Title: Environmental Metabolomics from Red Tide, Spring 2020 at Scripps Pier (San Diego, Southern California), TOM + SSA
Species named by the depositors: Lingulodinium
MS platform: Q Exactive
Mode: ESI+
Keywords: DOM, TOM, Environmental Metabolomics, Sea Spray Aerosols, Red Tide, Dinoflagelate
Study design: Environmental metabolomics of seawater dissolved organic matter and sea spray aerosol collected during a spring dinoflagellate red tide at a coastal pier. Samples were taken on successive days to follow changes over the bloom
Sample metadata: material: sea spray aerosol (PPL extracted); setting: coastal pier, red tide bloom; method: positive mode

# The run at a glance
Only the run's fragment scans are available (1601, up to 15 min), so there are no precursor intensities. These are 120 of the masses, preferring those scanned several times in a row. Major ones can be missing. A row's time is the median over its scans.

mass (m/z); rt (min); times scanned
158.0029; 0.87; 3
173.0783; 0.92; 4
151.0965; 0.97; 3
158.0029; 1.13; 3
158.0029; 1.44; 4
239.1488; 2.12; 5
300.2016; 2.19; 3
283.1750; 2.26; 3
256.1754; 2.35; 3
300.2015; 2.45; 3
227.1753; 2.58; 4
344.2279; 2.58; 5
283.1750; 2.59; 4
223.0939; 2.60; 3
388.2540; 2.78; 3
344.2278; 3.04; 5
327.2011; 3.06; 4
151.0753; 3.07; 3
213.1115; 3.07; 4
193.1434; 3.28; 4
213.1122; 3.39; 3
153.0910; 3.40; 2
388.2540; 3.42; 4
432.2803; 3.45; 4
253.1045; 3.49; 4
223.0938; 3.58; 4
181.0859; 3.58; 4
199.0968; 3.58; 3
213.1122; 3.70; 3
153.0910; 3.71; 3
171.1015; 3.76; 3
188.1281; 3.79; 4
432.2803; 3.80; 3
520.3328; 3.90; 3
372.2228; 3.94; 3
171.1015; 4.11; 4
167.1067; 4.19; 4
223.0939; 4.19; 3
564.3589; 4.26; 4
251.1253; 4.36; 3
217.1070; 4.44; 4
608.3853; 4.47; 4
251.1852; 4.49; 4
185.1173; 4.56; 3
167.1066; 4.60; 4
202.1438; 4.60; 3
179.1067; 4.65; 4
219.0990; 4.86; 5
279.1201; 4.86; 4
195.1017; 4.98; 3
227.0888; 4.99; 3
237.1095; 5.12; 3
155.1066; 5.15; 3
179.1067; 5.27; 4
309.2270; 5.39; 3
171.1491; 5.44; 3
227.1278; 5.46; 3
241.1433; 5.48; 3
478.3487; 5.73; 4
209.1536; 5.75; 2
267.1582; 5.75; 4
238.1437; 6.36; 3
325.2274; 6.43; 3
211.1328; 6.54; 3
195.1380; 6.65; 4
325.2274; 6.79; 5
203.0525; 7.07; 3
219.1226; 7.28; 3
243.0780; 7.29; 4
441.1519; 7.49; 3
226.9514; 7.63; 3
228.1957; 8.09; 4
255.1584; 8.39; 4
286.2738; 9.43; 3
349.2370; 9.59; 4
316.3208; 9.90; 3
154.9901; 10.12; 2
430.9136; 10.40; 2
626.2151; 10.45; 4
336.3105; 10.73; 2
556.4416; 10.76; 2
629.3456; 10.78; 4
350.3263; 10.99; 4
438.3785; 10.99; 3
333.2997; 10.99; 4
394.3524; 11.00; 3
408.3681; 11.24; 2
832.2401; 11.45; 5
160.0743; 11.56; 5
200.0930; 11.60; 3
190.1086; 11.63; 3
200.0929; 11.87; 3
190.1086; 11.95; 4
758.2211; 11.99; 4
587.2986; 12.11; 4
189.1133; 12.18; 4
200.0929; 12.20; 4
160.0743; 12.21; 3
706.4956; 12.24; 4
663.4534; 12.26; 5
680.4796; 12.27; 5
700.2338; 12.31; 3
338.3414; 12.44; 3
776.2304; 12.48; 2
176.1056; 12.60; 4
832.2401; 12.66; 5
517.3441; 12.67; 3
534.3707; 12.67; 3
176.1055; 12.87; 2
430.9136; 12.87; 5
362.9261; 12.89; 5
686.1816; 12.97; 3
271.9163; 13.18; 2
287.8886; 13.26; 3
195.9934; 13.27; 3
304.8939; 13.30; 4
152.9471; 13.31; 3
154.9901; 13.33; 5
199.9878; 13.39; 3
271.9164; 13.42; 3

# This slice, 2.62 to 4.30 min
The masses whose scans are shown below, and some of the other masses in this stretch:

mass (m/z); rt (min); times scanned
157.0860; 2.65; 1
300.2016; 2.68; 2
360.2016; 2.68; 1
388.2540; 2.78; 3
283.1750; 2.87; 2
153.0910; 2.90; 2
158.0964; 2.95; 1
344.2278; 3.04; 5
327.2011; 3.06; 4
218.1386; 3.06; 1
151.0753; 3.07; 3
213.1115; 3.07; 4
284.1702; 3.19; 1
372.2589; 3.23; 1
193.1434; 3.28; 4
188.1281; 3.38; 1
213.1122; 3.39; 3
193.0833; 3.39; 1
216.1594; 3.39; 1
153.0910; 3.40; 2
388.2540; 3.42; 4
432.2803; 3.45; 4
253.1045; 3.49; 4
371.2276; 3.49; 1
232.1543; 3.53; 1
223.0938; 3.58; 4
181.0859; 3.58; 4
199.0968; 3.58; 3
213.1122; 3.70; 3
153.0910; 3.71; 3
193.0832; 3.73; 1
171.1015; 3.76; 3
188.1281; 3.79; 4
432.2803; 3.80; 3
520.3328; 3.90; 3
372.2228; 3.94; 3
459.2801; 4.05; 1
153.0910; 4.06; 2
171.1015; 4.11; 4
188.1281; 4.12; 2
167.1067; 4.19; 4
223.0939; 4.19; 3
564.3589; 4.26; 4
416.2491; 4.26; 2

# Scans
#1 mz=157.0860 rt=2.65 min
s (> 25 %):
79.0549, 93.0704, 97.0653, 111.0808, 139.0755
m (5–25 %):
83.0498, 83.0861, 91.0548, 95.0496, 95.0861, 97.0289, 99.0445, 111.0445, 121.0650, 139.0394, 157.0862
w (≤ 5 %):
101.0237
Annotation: C8H13O3+; most likely C8H12O3 as [M+H]+. No structure assigned.
Assigned peaks: m/z 79.0549 C6H7+ loss of C2H6O3; m/z 83.0498 C5H7O+ loss of C3H6O2; m/z 83.0861 C6H11+ loss of C2H2O3; m/z 91.0548 C7H7+; m/z 93.0704 C7H9+ loss of CH2O2 + H2O; m/z 95.0496 C6H7O+ loss of C2H6O2; m/z 95.0861 C7H11+ loss of CH2O3; m/z 97.0289 C5H5O2+ loss of C3H8O; m/z 97.0653 C6H9O+ loss of C2H4O2; m/z 99.0445 C5H7O2+ loss of C3H6O; m/z 101.0237 C4H5O3+ loss of C4H8; m/z 111.0445 C6H7O2+ loss of C2H6O; m/z 111.0808 C7H11O+ loss of CH2O2; m/z 121.0650 C8H9O+ loss of 2 H2O; m/z 139.0755 C8H11O2+ loss of H2O; m/z 157.0862 C8H13O3+ (precursor)
Structure candidates for C8H12O3 [M+H]+, most likely first: 4-(3-oxobutyl)oxolan-2-one, CC(=O)CCC1COC(=O)C1 14%; 5-(3-oxobutyl)oxolan-2-one, CC(=O)CCC1CCC(=O)O1 7%; 5,5-dimethyl-3,3a,6,6a-tetrahydrofuro[3,2-b]furan-2-one, CC1(C)CC2OC(=O)CC2O1 6%; none of these 73%

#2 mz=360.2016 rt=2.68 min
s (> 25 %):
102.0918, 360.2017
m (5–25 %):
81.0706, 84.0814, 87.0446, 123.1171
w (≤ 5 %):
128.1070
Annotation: Ion formula C17H30NO7+; adduct and structure open.
Assigned peaks: m/z 81.0706 C6H9+; m/z 84.0814 C5H10N+; m/z 87.0446 C4H7O2+; m/z 102.0918 C5H12NO+; m/z 123.1171 C9H15+; m/z 360.2017 C17H30NO7+ (precursor)

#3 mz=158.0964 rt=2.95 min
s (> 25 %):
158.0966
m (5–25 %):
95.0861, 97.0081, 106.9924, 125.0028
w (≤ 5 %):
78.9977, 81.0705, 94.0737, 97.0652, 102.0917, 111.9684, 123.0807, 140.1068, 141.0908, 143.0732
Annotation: Ion formula probably C11H12N+.

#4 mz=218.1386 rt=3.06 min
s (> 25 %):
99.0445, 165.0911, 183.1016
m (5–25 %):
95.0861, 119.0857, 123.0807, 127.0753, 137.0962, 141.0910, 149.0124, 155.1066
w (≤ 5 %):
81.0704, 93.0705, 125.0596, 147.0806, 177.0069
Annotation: C10H20NO4+; most likely C10H16O4 as [M+NH4]+. No structure assigned.
Assigned peaks: m/z 95.0861 C7H11+ loss of C3H9NO4; m/z 99.0445 C5H7O2+ loss of C5H13NO2; m/z 119.0857 C9H11+; m/z 123.0807 C8H11O+; m/z 127.0753 C7H11O2+ loss of C3H9NO2; m/z 137.0962 C9H13O+; m/z 141.0910 C8H13O2+ loss of C2H7NO2; m/z 147.0806 C10H11O+; m/z 155.1066 C9H15O2+ loss of CH5NO2; m/z 165.0911 C10H13O2+ loss of 2 H2O + NH3; m/z 183.1016 C10H15O3+ loss of H2O + NH3
Structure candidates for C10H16O4 [M+NH4]+, most likely first: 6,9-dioxo-decanoic acid, CC(=O)CCC(=O)CCCCC(=O)O 18%; none of these 82%

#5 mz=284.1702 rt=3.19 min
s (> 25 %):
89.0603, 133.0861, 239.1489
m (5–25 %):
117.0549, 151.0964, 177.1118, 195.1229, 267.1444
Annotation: C11H26NO7+; most likely C11H22O7 as [M+NH4]+. No structure assigned.
Assigned peaks: m/z 89.0603 C4H9O2+ loss of C7H17NO5; m/z 117.0549 C5H9O3+; m/z 133.0861 C6H13O3+ loss of C5H13NO4; m/z 151.0964 C6H15O4+ loss of C5H11NO3; m/z 177.1118 C8H17O4+ loss of C3H9NO3; m/z 195.1229 C8H19O5+ loss of C3H7NO2; m/z 239.1489 C10H23O6+ loss of CH3NO; m/z 267.1444 C11H23O7+ loss of NH3
Structure candidates for C11H22O7 [M+NH4]+, most likely first: O=COCCOCCOCCOCCOCCO (in silico) 21%; none of these 79%

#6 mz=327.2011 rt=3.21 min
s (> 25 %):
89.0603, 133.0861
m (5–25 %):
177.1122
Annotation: C14H30O8, seen as [M+H]+; assigned to heptaethylene glycol, OCCOCCOCCOCCOCCOCCOCCO.
Assigned peaks: m/z 89.0603 C4H9O2+ from *CCOCCO; m/z 133.0861 C6H13O3+ from *CCOCCOCCO; m/z 177.1122 C8H17O4+ from *CCOCCOCCOCCO
Structure candidates for C14H30O8 [M+H]+, most likely first: heptaethylene glycol, OCCOCCOCCOCCOCCOCCOCCO 99%; none of these 1%

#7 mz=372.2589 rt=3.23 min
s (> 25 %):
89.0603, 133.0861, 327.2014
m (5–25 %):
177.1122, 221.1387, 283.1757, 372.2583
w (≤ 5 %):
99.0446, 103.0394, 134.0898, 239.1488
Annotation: C16H38NO8+; most likely C16H34O8 as [M+NH4]+. No structure assigned. Likely class: Organooxygen compounds.
Assigned peaks: m/z 89.0603 C4H9O2+; m/z 99.0446 C5H7O2+; m/z 133.0861 C6H13O3+; m/z 177.1122 C8H17O4+; m/z 239.1488 C10H23O6+ loss of C6H15NO2; m/z 283.1757 C12H27O7+ loss of C4H11NO; m/z 327.2014 C14H31O8+ loss of C2H7N; m/z 372.2583 C16H38NO8+ (precursor)
Structure candidates for C16H34O8 [M+NH4]+, most likely first: CCOCCOCCOCCOCCOCCOCCOCCO 20%; none of these 80%

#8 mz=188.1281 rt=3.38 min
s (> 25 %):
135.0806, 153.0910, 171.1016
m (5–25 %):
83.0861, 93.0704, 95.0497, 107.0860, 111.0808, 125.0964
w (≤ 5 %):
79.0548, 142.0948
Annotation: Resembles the [M+NH4]+ spectrum of gamma-Octanolactone (CCCCC1CCC(=O)O1, m/z 160.1332); the precursor differs by +CO. Ion C9H18NO3+, neutral C9H14O3. The scaffold is a hypothesis.
Assigned peaks: m/z 79.0548 C6H7+; m/z 83.0861 C6H11+ loss of C3H7NO3; m/z 95.0497 C6H7O+; m/z 107.0860 C8H11+; m/z 111.0808 C7H11O+ loss of C2H7NO2; m/z 125.0964 C8H13O+ loss of CH5NO2; m/z 135.0806 C9H11O+ loss of 2 H2O + NH3; m/z 153.0910 C9H13O2+ loss of H2O + NH3; m/z 171.1016 C9H15O3+ loss of NH3

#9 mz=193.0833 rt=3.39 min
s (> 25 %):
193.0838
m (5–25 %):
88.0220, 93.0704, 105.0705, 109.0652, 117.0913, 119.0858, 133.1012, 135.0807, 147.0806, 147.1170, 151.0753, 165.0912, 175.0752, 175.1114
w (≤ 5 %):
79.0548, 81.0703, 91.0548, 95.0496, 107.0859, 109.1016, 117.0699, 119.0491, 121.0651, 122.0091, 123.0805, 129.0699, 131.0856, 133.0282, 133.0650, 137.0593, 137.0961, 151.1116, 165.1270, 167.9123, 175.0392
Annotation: Elutes with scan 8, and the two masses fit one molecule, C9H14O3, as [M+NH4]+ there and [M+Na]+ here. That would make the ion C9H14NaO3+.
Assigned peaks: m/z 79.0548 C6H7+ loss of C3H7NaO3; m/z 81.0703 C6H9+ loss of C3H5NaO3; m/z 91.0548 C7H7+; m/z 93.0704 C7H9+ loss of C2H5NaO3; m/z 95.0496 C6H7O+ loss of C3H7NaO2; m/z 105.0705 C8H9+; m/z 107.0859 C8H11+ loss of CH3NaO3; m/z 109.0652 C7H9O+ loss of C2H5NaO2; m/z 109.1016 C8H13+ loss of CHNaO3; m/z 117.0699 C9H9+; m/z 117.0913 C6H13O2+ loss of C3HNaO; m/z 119.0491 C8H7O+; m/z 119.0858 C9H11+; m/z 121.0651 C8H9O+; m/z 123.0805 C8H11O+ loss of CH3NaO2; m/z 133.0650 C9H9O+; m/z 135.0807 C9H11O+; m/z 137.0593 C8H9O2+; m/z 151.0753 C9H11O2+; m/z 193.0838 C9H14NaO3+ (precursor)

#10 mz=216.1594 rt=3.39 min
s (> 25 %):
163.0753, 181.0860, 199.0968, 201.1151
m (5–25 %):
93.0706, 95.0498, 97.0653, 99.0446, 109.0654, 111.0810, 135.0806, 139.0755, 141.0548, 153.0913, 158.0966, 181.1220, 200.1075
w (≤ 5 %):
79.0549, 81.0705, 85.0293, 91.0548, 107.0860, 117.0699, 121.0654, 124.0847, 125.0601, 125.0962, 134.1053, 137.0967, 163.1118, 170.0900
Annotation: Ion formula probably C11H22NO3+.

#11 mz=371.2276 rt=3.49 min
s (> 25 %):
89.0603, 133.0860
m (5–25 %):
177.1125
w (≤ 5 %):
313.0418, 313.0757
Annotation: C16H34O9, seen as [M+H]+; assigned to Octaethylene glycol, OCCOCCOCCOCCOCCOCCOCCOCCO. Likely class: Organooxygen compounds.
Assigned peaks: m/z 89.0603 C4H9O2+ from *CCOCCO; m/z 133.0860 C6H13O3+ from *CCOCCOCCO; m/z 177.1125 C8H17O4+ from *CCOCCOCCOCCO
Structure candidates for C16H34O9 [M+H]+, most likely first: Octaethylene glycol, OCCOCCOCCOCCOCCOCCOCCOCCO 91%; none of these 9%

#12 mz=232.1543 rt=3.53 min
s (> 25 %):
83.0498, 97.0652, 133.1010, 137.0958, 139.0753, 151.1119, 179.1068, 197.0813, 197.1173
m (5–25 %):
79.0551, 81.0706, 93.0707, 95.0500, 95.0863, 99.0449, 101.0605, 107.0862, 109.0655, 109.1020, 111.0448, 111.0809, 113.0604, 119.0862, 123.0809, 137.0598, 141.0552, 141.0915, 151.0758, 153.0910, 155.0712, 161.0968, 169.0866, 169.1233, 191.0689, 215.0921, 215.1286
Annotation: C11H22NO4+; most likely C11H18O4 as [M+NH4]+. No structure assigned.
Assigned peaks: m/z 79.0551 C6H7+; m/z 81.0706 C6H9+ loss of C5H13NO4; m/z 83.0498 C5H7O+ loss of C6H15NO3; m/z 93.0707 C7H9+; m/z 95.0500 C6H7O+; m/z 95.0863 C7H11+ loss of C4H11NO4; m/z 97.0652 C6H9O+ loss of C5H13NO3; m/z 99.0449 C5H7O2+ loss of C6H15NO2; m/z 101.0605 C5H9O2+ loss of C6H13NO2; m/z 107.0862 C8H11+; m/z 109.0655 C7H9O+; m/z 109.1020 C8H13+ loss of C3H9NO4; m/z 111.0448 C6H7O2+; m/z 111.0809 C7H11O+ loss of C4H11NO3; m/z 113.0604 C6H9O2+ loss of C5H13NO2; m/z 119.0862 C9H11+; m/z 123.0809 C8H11O+; m/z 133.1010 C10H13+; m/z 137.0598 C8H9O2+; m/z 137.0958 C9H13O+; m/z 139.0753 C8H11O2+; m/z 141.0915 C8H13O2+ loss of C3H9NO2; m/z 151.0758 C9H11O2+; m/z 151.1119 C10H15O+; m/z 153.0910 C9H13O2+; m/z 155.0712 C8H11O3+; m/z 161.0968 C11H13O+; m/z 169.0866 C9H13O3+; m/z 169.1233 C10H17O2+ loss of CH5NO2; m/z 179.1068 C11H15O2+ loss of 2 H2O + NH3; m/z 197.1173 C11H17O3+ loss of H2O + NH3; m/z 215.1286 C11H19O4+ loss of NH3

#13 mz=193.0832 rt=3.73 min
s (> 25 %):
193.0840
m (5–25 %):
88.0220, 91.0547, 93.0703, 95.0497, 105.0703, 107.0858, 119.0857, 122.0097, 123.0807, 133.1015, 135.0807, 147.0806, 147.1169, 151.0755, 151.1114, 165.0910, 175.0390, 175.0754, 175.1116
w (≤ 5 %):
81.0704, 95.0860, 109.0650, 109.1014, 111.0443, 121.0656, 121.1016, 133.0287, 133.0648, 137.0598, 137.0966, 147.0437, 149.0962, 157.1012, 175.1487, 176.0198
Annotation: Ion formula C9H14NaO3+; adduct and structure open. May be an in-source fragment.
Assigned peaks: m/z 81.0704 C6H9+ loss of C3H5NaO3; m/z 91.0547 C7H7+; m/z 93.0703 C7H9+ loss of C2H5NaO3; m/z 95.0497 C6H7O+ loss of C3H7NaO2; m/z 95.0860 C7H11+ loss of C2H3NaO3; m/z 105.0703 C8H9+; m/z 107.0858 C8H11+ loss of CH3NaO3; m/z 109.0650 C7H9O+ loss of C2H5NaO2; m/z 109.1014 C8H13+ loss of CHNaO3; m/z 111.0443 C6H7O2+ loss of C3H7NaO; m/z 119.0857 C9H11+; m/z 121.0656 C8H9O+; m/z 123.0807 C8H11O+ loss of CH3NaO2; m/z 133.0648 C9H9O+; m/z 135.0807 C9H11O+; m/z 137.0598 C8H9O2+; m/z 151.0755 C9H11O2+; m/z 193.0840 C9H14NaO3+ (precursor)

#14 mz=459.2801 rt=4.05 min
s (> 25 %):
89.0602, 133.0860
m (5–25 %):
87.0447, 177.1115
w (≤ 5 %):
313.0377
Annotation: C20H42O11, seen as [M+H]+; assigned to decaethylene glycol, OCCOCCOCCOCCOCCOCCOCCOCCOCCOCCO. Likely class: Organooxygen compounds.
Assigned peaks: m/z 87.0447 C4H7O2+; m/z 89.0602 C4H9O2+ from *CCOCCO; m/z 133.0860 C6H13O3+ from *CCOCCOCCO
Structure candidates for C20H42O11 [M+H]+, most likely first: decaethylene glycol, OCCOCCOCCOCCOCCOCCOCCOCCOCCOCCO 91%; none of these 9%

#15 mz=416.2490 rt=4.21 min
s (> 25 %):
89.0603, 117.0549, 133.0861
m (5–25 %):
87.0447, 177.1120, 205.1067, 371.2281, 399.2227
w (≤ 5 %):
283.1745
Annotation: C17H38NO10+; most likely C17H34O10 as [M+NH4]+. No structure assigned.
Assigned peaks: m/z 87.0447 C4H7O2+; m/z 89.0603 C4H9O2+; m/z 117.0549 C5H9O3+; m/z 133.0861 C6H13O3+; m/z 177.1120 C8H17O4+; m/z 205.1067 C9H17O5+; m/z 371.2281 C16H35O9+ loss of CH3NO; m/z 399.2227 C17H35O10+ loss of NH3
Structure candidates for C17H34O10 [M+NH4]+, most likely first: O=COCCOCCOCCOCCOCCOCCOCCOCCO (in silico) 20%; none of these 80%

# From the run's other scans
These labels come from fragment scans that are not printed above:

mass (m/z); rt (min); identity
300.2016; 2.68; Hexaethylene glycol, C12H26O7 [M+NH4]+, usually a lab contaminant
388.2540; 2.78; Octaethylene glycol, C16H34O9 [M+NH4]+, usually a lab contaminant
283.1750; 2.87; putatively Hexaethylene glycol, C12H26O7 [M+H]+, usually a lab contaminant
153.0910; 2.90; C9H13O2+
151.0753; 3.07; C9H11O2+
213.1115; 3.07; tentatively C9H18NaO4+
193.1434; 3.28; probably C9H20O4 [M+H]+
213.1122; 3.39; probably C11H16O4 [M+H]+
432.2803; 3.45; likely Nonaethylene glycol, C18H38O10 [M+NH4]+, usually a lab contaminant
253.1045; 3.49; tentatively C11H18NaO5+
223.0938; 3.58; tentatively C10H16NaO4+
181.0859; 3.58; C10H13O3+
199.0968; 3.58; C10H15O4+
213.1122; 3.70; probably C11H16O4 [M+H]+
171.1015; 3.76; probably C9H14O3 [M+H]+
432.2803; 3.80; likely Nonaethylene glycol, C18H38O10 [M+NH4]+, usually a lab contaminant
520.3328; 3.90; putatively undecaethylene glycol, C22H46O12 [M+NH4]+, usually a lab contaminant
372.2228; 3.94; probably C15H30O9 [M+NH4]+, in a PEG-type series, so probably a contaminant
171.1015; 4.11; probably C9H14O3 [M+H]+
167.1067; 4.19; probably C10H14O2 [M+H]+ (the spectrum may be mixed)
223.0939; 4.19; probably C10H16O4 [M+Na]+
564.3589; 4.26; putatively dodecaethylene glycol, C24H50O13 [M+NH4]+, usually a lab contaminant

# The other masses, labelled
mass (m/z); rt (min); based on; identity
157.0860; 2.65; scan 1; probably C8H12O3 [M+H]+
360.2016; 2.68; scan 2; C17H30NO7+
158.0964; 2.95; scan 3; tentatively C11H12N+
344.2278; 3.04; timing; probably [M+NH4]+ of the molecule that gives 327.2011 (heptaethylene glycol), usually a lab contaminant
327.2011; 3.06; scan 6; heptaethylene glycol, C14H30O8 [M+H]+, usually a lab contaminant
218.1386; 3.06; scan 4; probably C10H16O4 [M+NH4]+
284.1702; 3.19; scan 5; probably C11H22O7 [M+NH4]+, in a PEG-type series, so probably a contaminant
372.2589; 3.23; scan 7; probably C16H34O8 [M+NH4]+
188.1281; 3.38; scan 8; probably C9H14O3 [M+NH4]+
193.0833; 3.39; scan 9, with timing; probably [M+Na]+ of the molecule that gives 188.1281 (C9H14O3)
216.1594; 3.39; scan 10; tentatively C11H22NO3+
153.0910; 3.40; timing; probably [M+H-H2O]+ of the molecule that gives 188.1281 (C9H14O3)
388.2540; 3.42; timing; probably [M+NH4]+ of the molecule that gives 371.2276 (Octaethylene glycol), usually a lab contaminant
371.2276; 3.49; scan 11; Octaethylene glycol, C16H34O9 [M+H]+, usually a lab contaminant
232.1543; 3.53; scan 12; probably C11H18O4 [M+NH4]+
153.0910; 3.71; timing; probably [M+H-H2O]+ of the molecule that gives 171.1015 (C9H14O3)
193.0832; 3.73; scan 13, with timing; probably [M+Na]+ of the molecule that gives 171.1015 (C9H14O3)
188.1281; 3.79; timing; probably [M+NH4]+ of the molecule that gives 171.1015 (C9H14O3)
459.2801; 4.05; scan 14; decaethylene glycol, C20H42O11 [M+H]+, usually a lab contaminant
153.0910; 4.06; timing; probably [M+H-H2O]+ of the molecule that gives 171.1015 (C9H14O3)
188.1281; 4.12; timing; probably [M+NH4]+ of the molecule that gives 171.1015 (C9H14O3)
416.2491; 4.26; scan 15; probably C17H34O10 [M+NH4]+, in a PEG-type series, so probably a contaminant

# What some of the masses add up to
- At 3.06 min, 2 masses probably come from one molecule, heptaethylene glycol (C14H30O8), usually a lab contaminant: 327.2011 [M+H]+ and 344.2278 [M+NH4]+.
- At 3.38 min, 3 masses probably come from one molecule, C9H14O3: 188.1281 [M+NH4]+, 193.0833 [M+Na]+ and 153.0910 [M+H-H2O]+.
- At 3.49 min, 2 masses probably come from one molecule, Octaethylene glycol (C16H34O9), usually a lab contaminant: 371.2276 [M+H]+ and 388.2540 [M+NH4]+.
- At 3.76 min, 4 masses probably come from one molecule, C9H14O3: 171.1015 [M+H]+, 193.0832 [M+Na]+, 188.1281 [M+NH4]+ and 153.0910 [M+H-H2O]+.
- At 4.11 min, 3 masses probably come from one molecule, C9H14O3: 171.1015 [M+H]+, 188.1281 [M+NH4]+ and 153.0910 [M+H-H2O]+.